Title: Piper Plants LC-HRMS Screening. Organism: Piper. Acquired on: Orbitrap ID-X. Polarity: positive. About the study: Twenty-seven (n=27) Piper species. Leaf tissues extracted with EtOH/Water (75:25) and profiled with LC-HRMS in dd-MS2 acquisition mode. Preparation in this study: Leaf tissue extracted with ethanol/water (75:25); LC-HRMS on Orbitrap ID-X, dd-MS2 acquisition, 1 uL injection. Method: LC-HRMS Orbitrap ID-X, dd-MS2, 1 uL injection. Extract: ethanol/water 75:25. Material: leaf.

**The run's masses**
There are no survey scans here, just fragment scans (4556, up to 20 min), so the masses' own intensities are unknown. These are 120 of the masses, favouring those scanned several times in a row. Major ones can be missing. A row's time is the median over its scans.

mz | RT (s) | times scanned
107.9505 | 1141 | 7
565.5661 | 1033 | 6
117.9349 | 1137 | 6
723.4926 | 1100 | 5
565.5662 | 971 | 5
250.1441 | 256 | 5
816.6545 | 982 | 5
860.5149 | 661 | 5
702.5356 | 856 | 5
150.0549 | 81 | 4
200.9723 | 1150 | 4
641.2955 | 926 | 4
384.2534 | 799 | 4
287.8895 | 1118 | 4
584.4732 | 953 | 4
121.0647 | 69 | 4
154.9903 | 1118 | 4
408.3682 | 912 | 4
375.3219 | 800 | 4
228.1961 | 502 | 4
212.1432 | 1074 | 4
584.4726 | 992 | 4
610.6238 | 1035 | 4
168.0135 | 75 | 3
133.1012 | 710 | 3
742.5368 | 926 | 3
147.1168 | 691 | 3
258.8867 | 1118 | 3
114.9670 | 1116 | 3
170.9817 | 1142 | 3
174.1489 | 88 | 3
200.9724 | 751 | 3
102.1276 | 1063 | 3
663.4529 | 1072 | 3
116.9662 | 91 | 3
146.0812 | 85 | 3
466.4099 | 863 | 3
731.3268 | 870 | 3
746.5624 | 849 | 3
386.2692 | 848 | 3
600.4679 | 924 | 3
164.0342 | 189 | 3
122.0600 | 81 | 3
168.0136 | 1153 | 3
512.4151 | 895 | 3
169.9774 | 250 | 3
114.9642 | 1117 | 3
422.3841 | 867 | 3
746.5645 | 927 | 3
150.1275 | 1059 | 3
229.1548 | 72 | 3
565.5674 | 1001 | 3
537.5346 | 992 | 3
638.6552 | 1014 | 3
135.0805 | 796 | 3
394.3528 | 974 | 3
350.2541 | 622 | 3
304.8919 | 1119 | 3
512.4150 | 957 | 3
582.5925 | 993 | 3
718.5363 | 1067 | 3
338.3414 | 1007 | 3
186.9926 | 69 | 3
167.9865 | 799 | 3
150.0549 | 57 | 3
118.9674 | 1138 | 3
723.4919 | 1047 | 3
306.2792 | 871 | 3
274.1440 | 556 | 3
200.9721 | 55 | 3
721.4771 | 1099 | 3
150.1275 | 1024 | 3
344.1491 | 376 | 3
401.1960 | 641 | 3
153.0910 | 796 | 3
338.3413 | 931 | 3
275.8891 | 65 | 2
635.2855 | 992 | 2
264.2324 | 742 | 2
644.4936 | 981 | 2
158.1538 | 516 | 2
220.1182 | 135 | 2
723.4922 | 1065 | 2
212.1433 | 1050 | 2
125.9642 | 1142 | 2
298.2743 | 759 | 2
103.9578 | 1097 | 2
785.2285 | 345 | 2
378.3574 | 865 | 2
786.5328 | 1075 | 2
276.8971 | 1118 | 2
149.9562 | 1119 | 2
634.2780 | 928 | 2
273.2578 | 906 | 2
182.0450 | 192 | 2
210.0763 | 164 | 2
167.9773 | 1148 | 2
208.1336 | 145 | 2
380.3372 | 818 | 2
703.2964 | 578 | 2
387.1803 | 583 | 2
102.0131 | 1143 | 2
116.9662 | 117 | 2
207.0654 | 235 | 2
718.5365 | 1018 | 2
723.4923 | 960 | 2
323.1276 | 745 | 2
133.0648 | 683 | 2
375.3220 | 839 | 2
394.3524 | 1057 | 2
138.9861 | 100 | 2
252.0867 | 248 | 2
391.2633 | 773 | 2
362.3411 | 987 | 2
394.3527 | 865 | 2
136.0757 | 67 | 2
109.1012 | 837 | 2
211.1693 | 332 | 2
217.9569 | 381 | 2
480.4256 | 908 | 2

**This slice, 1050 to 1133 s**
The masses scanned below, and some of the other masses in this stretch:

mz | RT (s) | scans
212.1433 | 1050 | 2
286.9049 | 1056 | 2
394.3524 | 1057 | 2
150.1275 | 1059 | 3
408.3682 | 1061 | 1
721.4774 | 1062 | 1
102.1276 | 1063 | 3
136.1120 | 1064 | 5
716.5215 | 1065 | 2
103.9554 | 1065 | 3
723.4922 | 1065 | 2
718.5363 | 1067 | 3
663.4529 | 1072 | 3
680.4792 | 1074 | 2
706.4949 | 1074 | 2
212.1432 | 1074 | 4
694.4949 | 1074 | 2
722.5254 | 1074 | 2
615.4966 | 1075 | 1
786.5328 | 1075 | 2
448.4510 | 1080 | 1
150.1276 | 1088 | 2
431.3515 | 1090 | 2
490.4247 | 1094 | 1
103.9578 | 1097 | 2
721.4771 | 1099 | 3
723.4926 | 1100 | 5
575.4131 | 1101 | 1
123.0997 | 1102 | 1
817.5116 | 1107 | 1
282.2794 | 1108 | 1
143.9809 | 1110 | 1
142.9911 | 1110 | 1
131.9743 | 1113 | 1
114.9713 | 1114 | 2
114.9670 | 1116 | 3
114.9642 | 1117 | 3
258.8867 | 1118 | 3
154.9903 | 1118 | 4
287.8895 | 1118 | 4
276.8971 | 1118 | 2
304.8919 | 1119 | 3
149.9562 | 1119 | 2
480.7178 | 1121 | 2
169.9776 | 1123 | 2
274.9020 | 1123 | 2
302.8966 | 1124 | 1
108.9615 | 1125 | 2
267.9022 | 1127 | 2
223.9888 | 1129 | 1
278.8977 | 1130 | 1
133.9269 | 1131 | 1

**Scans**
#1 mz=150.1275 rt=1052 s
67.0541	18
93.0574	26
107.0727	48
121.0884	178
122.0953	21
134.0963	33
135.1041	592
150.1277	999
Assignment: The ion is C10H16N+.

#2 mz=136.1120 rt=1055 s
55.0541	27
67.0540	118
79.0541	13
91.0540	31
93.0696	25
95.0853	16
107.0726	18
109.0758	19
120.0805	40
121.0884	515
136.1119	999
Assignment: The ion is C9H14N+.

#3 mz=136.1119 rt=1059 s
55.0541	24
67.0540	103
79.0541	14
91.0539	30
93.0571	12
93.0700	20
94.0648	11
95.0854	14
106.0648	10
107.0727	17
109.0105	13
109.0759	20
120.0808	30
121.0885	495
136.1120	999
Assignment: The ion is C9H14N+.

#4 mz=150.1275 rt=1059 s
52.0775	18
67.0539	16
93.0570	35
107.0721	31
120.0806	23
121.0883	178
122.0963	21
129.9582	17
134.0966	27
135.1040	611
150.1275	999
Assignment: The ion is C10H16N+.

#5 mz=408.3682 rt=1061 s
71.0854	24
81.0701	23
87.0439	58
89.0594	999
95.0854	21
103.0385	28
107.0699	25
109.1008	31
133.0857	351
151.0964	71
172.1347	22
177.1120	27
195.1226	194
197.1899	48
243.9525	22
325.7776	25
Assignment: Tentatively 2-[2-[2-(2-tetradecoxyethoxy)ethoxy]ethoxy]ethanol, CCCCCCCCCCCCCCOCCOCCOCCOCCO or a related isomer (C22H46O5, [M+NH4]+). Likely class: Organooxygen compounds.

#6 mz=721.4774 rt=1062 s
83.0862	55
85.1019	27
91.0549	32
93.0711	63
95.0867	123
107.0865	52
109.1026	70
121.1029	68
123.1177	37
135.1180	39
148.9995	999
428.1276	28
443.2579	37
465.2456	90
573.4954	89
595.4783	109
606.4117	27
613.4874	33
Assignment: Likely the lipid PA 36:3 (C39H71O8P, [M+Na]+). This ion alone may not settle the call.

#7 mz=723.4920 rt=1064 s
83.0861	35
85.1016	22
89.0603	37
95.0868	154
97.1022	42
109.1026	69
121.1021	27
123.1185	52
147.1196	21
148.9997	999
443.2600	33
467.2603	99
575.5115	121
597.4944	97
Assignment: Best ion formula, uncertain: C39H73NaO8P+.
Structure candidates for C39H73O8P [M+Na]+, most likely first:
  1-palmitoyl-2-linoleoyl-glycero-3-phosphoethanol, CCCCCC=CCC=CCCCCCCCC(=O)OC(COC(=O)CCCCCCCCCCCCCCC)COP(=O)(O)OCC, p=10%
  CCCCCC=CCC=CCCCCCCCC(=O)OCC(COP(=O)(O)OCC)OC(=O)CCCCCCCCCCCCCCC, p=4%
  something else, p=86%

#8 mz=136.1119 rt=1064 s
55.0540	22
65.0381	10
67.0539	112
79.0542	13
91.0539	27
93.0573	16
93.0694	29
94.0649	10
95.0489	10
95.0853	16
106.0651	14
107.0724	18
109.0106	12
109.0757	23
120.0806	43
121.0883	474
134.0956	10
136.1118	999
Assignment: The ion is C9H14N+.

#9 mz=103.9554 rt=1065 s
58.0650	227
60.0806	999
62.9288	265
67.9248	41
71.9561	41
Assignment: Unassigned.

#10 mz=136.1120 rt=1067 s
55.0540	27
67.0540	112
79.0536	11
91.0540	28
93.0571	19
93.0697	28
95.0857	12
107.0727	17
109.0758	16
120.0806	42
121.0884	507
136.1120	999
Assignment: The ion is C9H14N+.

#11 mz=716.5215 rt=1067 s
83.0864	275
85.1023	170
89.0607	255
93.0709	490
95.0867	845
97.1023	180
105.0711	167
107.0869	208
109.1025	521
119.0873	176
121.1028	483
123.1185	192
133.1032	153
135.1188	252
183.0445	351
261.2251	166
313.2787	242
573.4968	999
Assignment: Best ion formula, uncertain: C39H75NO8P+.

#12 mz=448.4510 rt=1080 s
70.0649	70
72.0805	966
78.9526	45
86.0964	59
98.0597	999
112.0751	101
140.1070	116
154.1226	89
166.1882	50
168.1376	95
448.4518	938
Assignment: Best ion formula, uncertain: C30H58NO+. Likely class: Pyrrolidines.

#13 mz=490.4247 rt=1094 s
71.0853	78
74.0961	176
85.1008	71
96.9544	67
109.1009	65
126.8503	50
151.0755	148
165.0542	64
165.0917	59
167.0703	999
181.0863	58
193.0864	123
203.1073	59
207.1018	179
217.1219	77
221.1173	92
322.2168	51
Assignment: Fragments with one fitting formula: 167.0703 C9H11O3+, 151.0755 C9H11O2+, 85.1008 C6H13+, 74.0961 C4H12N+, 71.0853 C5H11+. Candidate ion formulas, none certain: C31H56NO3+ 0.75.

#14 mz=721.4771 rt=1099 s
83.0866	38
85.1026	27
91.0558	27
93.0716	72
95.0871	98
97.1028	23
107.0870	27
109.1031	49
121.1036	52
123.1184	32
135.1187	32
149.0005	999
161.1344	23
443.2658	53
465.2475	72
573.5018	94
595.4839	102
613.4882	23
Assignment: Best ion formula, uncertain: C39H71NaO8P+. This ion alone may not settle the call.

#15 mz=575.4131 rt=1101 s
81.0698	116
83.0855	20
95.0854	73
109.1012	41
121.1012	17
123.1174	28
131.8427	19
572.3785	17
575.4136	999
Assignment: Best ion formula, uncertain: C29H60NaO9+. This ion alone may not settle the call.

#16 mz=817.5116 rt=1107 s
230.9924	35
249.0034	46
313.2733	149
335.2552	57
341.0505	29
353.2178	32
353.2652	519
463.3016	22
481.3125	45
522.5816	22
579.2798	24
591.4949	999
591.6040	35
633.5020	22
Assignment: A weak lead: SQDG 32:0, C41H78O12S, [M+Na]+.

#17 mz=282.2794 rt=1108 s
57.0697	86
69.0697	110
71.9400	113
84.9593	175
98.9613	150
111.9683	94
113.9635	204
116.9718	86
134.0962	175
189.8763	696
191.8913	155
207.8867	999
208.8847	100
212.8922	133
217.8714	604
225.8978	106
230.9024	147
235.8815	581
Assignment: Best ion formula, uncertain: C18H36NO+. May be an in-source fragment. Much of the strong signal is not assigned to this ion.

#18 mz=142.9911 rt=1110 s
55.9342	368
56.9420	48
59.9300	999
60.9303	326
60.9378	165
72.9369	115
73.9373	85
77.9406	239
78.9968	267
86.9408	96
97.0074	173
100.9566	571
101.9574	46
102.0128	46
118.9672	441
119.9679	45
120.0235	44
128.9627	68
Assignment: Likely inorganic or metal-containing ion.

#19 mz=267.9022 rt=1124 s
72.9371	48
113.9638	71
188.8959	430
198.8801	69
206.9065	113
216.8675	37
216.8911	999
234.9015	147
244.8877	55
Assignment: Likely inorganic or metal-containing ion.

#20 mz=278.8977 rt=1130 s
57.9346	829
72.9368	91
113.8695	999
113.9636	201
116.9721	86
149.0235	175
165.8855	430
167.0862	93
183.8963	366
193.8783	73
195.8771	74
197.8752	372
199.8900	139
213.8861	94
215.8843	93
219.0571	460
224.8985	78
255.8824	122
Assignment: Likely inorganic or metal-containing ion.

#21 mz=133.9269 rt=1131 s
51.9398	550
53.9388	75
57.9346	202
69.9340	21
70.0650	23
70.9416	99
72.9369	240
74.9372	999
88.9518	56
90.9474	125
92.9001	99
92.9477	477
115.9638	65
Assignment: Likely inorganic or metal-containing ion.

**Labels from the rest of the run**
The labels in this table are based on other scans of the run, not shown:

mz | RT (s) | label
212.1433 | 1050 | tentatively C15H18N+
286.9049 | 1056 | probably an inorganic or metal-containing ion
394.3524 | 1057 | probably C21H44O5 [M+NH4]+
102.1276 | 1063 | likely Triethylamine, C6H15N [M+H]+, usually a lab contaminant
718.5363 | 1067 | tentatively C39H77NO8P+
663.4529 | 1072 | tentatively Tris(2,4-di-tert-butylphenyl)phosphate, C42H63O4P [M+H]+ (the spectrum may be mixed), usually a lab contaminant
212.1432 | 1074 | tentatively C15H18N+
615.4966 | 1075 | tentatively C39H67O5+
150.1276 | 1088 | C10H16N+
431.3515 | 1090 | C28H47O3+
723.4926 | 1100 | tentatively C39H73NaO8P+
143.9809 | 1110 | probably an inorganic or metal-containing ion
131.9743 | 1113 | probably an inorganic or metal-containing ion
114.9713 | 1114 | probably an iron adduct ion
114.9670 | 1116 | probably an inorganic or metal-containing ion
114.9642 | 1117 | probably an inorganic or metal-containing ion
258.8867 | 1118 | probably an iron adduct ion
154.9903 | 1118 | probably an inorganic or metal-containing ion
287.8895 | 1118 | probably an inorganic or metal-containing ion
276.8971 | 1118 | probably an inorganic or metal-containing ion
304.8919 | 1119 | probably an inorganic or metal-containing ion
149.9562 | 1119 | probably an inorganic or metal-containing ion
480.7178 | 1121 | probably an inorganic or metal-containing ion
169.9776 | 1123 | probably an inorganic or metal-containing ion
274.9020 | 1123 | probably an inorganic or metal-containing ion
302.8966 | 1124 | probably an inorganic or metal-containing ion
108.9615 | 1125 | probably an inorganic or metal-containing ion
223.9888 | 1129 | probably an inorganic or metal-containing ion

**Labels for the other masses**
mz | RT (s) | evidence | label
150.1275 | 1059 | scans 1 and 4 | C10H16N+
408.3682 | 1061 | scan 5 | tentatively 2-[2-[2-(2-tetradecoxyethoxy)ethoxy]ethoxy]ethanol or an isomer, C22H46O5 [M+NH4]+, usually a lab contaminant
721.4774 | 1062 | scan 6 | likely PA 36:3, C39H71O8P [M+Na]+
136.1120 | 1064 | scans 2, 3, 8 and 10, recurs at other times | C9H14N+ (perhaps background, or a peak's tail)
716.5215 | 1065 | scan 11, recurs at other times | tentatively C39H75NO8P+ (perhaps background, or a peak's tail)
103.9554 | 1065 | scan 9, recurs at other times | not assigned (perhaps background, or a peak's tail)
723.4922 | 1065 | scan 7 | tentatively C39H73NaO8P+
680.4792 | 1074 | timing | probably [M+NH4]+ of the molecule that gives 663.4529 (tentatively Tris(2,4-di-tert-butylphenyl)phosphate), usually a lab contaminant
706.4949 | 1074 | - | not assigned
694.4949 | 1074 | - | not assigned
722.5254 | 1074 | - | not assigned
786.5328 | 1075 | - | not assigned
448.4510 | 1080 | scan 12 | tentatively C30H58NO+
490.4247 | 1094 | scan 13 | not assigned
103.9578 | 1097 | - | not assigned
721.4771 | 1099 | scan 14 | tentatively C39H71NaO8P+
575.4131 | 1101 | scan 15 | tentatively C29H60NaO9+
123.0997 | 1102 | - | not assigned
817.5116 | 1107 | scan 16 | tentatively SQDG 32:0, C41H78O12S [M+Na]+
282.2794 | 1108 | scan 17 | tentatively C18H36NO+ (the spectrum may be mixed)
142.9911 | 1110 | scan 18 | probably an inorganic or metal-containing ion
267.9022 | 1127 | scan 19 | probably an inorganic or metal-containing ion
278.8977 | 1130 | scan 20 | probably an inorganic or metal-containing ion
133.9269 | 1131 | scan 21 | probably an inorganic or metal-containing ion

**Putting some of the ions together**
- At 1072 s, 2 masses probably come from one molecule, tentatively Tris(2,4-di-tert-butylphenyl)phosphate (C42H63O4P), usually a lab contaminant: 663.4529 [M+H]+ and 680.4792 [M+NH4]+.